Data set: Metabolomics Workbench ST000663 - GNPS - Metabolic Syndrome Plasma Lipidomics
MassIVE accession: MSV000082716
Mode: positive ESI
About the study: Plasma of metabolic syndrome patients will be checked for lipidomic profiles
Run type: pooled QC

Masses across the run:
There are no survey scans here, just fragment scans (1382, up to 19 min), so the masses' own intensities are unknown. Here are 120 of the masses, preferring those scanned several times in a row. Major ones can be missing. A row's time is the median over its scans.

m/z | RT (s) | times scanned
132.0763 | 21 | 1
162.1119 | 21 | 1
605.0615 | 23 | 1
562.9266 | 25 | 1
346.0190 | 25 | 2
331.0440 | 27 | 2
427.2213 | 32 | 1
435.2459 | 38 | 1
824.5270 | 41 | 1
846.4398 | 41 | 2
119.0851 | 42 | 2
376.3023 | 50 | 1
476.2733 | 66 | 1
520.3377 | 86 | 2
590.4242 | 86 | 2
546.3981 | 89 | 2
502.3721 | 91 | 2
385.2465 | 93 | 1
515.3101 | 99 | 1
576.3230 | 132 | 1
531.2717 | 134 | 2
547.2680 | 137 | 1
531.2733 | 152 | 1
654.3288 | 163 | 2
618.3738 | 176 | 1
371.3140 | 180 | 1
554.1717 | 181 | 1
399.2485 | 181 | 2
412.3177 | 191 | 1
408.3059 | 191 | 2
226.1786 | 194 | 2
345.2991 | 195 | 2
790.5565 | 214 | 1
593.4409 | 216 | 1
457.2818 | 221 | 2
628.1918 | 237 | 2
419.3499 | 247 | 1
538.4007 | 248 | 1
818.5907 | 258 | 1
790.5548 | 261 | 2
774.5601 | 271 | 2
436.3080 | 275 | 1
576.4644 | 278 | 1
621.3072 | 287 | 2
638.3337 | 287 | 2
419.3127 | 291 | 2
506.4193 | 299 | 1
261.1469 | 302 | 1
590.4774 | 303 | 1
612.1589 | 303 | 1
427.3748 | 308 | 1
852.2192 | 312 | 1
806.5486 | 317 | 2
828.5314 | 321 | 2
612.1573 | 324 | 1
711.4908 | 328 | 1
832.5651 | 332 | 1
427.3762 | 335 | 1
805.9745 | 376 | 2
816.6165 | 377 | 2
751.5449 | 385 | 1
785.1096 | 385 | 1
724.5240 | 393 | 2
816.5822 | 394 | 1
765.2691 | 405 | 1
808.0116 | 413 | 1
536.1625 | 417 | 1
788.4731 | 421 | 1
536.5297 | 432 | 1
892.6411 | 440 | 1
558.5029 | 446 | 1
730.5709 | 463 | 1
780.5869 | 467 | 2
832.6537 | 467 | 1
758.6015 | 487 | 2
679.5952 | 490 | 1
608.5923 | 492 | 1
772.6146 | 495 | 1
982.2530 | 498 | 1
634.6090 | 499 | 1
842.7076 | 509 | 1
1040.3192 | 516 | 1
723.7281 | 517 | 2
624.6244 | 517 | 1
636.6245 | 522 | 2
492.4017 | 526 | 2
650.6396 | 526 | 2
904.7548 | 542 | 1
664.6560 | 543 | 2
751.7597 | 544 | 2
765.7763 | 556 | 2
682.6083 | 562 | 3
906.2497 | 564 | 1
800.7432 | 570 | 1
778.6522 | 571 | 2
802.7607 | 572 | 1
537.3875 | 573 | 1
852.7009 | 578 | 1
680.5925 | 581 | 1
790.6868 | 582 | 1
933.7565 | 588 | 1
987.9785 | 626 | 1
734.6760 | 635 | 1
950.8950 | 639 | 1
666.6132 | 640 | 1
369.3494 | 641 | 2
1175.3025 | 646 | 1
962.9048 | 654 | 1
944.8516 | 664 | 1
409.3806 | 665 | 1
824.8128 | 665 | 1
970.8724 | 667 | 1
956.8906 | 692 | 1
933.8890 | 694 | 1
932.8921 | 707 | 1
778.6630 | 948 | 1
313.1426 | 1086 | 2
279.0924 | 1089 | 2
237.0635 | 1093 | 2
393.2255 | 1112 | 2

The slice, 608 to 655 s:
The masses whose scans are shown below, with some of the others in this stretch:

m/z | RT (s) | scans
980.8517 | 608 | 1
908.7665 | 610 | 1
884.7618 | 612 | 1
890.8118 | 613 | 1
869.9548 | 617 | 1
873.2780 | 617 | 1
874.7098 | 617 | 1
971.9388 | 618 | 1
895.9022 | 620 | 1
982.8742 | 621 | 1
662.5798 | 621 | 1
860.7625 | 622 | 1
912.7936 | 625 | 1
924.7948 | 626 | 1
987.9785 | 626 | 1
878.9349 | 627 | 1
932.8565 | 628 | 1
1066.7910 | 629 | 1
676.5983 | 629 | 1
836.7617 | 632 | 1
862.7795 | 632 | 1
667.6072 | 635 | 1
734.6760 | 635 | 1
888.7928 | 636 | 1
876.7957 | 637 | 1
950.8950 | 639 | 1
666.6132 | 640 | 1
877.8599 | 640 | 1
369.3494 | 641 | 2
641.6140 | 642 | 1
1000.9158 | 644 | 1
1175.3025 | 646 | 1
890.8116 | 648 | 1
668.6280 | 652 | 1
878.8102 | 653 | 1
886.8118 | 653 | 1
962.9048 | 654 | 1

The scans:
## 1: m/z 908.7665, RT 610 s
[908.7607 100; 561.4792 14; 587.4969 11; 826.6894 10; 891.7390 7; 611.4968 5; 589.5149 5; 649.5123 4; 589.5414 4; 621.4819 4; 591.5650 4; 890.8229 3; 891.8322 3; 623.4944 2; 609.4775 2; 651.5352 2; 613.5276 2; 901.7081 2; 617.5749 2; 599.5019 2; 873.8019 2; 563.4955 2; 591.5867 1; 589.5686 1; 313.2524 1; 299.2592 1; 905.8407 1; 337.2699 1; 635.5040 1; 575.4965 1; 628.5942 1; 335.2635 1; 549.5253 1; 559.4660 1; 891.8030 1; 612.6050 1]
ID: Formula only (level 4): ion C58H102NO6+; adduct uncertain.
Assigned peaks: 908.7607: C58H102NO6+ precursor; 891.7390: C58H99O6+; 826.6894: C52H92NO6+; 651.5352: C43H71O4+; 635.5040: C42H67O4+; 612.6050: C42H78NO+; 599.5019: C39H67O4+; 591.5867: C43H75+; 589.5686: C43H73+; 589.5414: C35H73O6+; 589.5149: C38H69O4+; 549.5253: C36H69O3+; 313.2524: C22H33O+; 299.2592: C18H35O3+

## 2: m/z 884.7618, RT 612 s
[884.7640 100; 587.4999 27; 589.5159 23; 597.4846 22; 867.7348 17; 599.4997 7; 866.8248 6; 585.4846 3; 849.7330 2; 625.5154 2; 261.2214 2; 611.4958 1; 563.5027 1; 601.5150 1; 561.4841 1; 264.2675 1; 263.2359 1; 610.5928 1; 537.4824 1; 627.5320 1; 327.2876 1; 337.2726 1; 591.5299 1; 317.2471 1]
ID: Ion formula C56H102NO6+; adduct and structure open.
Assigned peaks: 884.7640: C56H102NO6+ precursor; 849.7330: C56H97O5+; 625.5154: C41H69O4+; 601.5150: C39H69O4+; 599.4997: C39H67O4+; 597.4846: C39H65O4+; 589.5159: C38H69O4+; 587.4999: C38H67O4+; 585.4846: C38H65O4+; 563.5027: C36H67O4+; 561.4841: C36H65O4+; 261.2214: C18H29O+

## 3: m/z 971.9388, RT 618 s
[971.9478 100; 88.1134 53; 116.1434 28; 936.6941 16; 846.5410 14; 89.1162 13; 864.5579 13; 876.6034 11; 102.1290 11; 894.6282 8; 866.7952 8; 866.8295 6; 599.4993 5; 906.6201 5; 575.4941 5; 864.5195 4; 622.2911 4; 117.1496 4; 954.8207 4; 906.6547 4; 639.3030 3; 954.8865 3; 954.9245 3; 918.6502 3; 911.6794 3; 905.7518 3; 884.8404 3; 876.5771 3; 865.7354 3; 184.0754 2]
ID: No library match. Formula: undetermined. Fragments with one fitting formula: 116.1434 C7H18N+, 102.1290 C6H16N+.

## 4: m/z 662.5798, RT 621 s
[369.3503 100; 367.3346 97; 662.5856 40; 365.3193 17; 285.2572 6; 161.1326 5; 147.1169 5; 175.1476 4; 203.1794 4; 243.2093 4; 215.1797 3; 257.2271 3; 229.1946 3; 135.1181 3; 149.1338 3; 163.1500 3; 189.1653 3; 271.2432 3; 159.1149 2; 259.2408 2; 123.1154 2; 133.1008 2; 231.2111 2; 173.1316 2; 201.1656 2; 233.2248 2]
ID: cholesteryl ester; CE 18:4; C45H72O2; [M+NH4]+.
Assigned peaks: 662.5856: C45H76NO2+ precursor; 369.3503: C27H45+; 367.3346: C27H43+; 365.3193: C27H41+; 285.2572: C21H33+; 203.1794: C15H23+; 175.1476: C13H19+; 161.1326: C12H17+; 147.1169: C11H15+

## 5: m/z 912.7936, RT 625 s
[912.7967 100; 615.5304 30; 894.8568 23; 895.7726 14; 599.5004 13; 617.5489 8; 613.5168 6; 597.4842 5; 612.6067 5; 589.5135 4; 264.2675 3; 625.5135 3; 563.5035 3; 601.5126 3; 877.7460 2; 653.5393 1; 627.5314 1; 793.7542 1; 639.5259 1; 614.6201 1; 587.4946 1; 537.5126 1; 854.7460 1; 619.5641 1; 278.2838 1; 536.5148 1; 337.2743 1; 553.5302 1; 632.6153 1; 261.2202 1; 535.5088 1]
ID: triacylglycerol; TG 55:5; C58H102O6; [M+NH4]+.
Assigned peaks: 912.7967: C58H106NO6+ precursor; 895.7726: C58H103O6+; 627.5314: C41H71O4+; 625.5135: C41H69O4+; 617.5489: C40H73O4+; 615.5304: C40H71O4+; 613.5168: C40H69O4+; 612.6067: C42H78NO+; 599.5004: C39H67O4+; 597.4842: C39H65O4+; 563.5035: C36H67O4+; 264.2675: C18H34N+

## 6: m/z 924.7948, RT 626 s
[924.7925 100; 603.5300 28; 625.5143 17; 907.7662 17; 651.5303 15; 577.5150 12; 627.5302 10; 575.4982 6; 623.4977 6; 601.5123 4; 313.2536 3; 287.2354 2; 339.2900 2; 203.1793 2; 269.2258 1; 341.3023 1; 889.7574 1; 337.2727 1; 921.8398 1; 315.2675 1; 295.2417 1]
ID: Ion formula C59H106NO6+; adduct and structure open.
Assigned peaks: 924.7925: C59H106NO6+ precursor; 889.7574: C59H101O5+; 651.5303: C43H71O4+; 627.5302: C41H71O4+; 625.5143: C41H69O4+; 603.5300: C39H71O4+; 577.5150: C37H69O4+; 341.3023: C21H41O3+; 339.2900: C21H39O3+; 337.2727: C21H37O3+; 313.2536: C22H33O+; 287.2354: C20H31O+; 269.2258: C20H29+; 203.1793: C15H23+

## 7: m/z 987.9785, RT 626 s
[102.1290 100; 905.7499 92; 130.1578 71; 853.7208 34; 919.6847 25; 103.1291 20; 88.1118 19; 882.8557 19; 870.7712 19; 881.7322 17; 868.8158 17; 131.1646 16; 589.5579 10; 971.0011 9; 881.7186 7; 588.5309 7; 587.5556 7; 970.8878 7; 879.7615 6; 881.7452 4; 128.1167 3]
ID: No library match. Formula: undetermined. Fragments with one fitting formula: 130.1578 C8H20N+, 102.1290 C6H16N+, 88.1118 C5H14N+.

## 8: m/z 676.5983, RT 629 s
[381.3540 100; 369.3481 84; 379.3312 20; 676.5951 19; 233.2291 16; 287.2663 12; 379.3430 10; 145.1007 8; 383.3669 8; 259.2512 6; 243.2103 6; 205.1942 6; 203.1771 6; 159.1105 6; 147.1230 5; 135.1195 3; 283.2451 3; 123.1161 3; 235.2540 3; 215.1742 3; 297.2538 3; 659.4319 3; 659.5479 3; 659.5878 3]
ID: Fragments are those of a cholesteryl ester. Mass fits CE 19:4, C46H74O2, as [M+NH4]+.
Assigned peaks: 676.5951: C46H78NO2+ precursor; 383.3669: C28H47+; 381.3540: C28H45+; 243.2103: C18H27+; 205.1942: C15H25+; 145.1007: C11H13+

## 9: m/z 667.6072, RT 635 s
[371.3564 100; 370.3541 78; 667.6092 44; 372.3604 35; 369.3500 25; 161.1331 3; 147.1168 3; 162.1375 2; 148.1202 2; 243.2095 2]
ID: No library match. Formula candidates: C44H79N2O2+, score 0.10.

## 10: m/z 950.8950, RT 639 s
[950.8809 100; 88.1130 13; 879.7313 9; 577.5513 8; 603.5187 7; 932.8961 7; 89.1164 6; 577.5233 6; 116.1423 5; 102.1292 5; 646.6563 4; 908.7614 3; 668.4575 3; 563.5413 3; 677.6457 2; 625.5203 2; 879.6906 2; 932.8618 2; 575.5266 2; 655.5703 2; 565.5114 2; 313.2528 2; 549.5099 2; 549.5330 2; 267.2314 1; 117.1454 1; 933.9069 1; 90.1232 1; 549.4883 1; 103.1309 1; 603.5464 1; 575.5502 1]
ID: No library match. Formula: undetermined. Fragments with one fitting formula: 116.1423 C7H18N+, 88.1130 C5H14N+.

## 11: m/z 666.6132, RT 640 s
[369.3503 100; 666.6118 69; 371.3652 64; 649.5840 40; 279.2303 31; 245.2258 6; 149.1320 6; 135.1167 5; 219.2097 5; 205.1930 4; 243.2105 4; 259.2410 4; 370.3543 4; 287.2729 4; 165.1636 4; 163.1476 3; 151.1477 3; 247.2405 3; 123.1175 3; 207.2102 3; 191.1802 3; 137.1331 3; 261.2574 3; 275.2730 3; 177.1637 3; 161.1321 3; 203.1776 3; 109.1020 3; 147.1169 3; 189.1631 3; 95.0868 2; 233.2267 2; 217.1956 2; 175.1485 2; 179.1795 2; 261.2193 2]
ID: Ion formula C45H80NO2+; adduct and structure open. Likely class: Steroids and steroid derivatives.
Assigned peaks: 666.6118: C45H80NO2+ precursor; 371.3652: C27H47+; 369.3503: C27H45+; 279.2303: C18H31O2+; 245.2258: C18H29+; 243.2105: C18H27+; 219.2097: C16H27+; 149.1320: C11H17+; 135.1167: C10H15+

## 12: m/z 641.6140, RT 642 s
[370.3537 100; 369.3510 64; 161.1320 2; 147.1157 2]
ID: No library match. Formula candidates: C39H81N2O4+, score 0.35.

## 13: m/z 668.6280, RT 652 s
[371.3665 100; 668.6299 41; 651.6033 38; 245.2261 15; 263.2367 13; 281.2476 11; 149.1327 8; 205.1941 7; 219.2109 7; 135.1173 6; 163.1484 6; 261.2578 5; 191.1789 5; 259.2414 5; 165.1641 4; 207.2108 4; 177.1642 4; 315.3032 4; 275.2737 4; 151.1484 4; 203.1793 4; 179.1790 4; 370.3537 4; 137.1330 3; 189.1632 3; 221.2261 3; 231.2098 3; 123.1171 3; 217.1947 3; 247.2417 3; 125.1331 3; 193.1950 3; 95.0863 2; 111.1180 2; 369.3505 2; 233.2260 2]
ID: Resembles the [M+NH4]+ spectrum of CE 18:2 (m/z 666.6184); the precursor differs by +H2. That gives C45H78O2 ([M+NH4]+). Suggests two more hydrogens (a reduced form). The formula is firmer than the structure.
Assigned peaks: 668.6299: C45H82NO2+ precursor; 371.3665: C27H47+; 369.3505: C27H45+; 315.3032: C23H39+; 261.2578: C19H33+; 259.2414: C19H31+; 247.2417: C18H31+; 245.2261: C18H29+; 233.2260: C17H29+; 231.2098: C17H27+; 219.2109: C16H27+; 217.1947: C16H25+; 205.1941: C15H25+; 203.1793: C15H23+; 193.1950: C14H25+; 191.1789: C14H23+; 189.1632: C14H21+; 179.1790: C13H23+; 177.1642: C13H21+; 165.1641: C12H21+; 163.1484: C12H19+; 151.1484: C11H19+; 149.1327: C11H17+; 137.1330: C10H17+; 135.1173: C10H15+; 125.1331: C9H17+; 123.1171: C9H15+; 111.1180: C8H15+; 95.0863: C7H11+

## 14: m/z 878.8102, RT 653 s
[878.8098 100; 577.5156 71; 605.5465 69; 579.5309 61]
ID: triacylglycerol; TG 52:1; C55H104O6; [M+NH4]+.
Assigned peaks: 878.8098: C55H108NO6+ precursor; 605.5465: C39H73O4+; 579.5309: C37H71O4+; 577.5156: C37H69O4+

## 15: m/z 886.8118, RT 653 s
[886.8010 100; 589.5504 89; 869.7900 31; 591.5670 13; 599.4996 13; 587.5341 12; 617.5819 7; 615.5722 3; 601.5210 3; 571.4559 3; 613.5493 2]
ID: Ion formula probably C57H108NO5+.
Assigned peaks: 869.7900: C57H105O5+; 617.5819: C41H77O3+; 591.5670: C39H75O3+; 589.5504: C39H73O3+

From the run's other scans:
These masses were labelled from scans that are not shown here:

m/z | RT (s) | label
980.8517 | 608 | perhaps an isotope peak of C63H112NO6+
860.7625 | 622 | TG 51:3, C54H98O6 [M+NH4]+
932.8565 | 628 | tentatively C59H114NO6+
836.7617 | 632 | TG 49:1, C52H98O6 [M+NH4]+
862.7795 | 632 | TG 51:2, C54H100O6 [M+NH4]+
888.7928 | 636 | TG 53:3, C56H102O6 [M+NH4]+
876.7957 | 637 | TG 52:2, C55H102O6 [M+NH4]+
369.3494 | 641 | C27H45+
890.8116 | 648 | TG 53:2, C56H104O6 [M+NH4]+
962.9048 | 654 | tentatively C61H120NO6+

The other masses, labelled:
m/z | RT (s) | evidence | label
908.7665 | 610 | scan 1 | C58H102NO6+
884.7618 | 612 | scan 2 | C56H102NO6+
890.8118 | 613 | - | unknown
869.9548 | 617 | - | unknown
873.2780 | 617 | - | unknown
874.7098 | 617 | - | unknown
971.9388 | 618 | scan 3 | unknown
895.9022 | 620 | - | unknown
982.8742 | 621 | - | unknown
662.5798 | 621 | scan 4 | CE 18:4, C45H72O2 [M+NH4]+
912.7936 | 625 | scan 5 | TG 55:5, C58H102O6 [M+NH4]+
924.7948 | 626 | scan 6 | C59H106NO6+
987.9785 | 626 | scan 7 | unknown
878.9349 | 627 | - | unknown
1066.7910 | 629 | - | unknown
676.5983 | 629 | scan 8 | CE 19:4, C46H74O2 [M+NH4]+
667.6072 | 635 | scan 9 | unknown
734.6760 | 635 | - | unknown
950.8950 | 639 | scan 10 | unknown
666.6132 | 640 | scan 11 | C45H80NO2+
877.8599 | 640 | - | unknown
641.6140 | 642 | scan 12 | unknown
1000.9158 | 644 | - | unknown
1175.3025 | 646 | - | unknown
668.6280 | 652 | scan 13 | probably C45H78O2 [M+NH4]+
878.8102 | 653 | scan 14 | TG 52:1, C55H104O6 [M+NH4]+
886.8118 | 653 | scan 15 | tentatively C57H108NO5+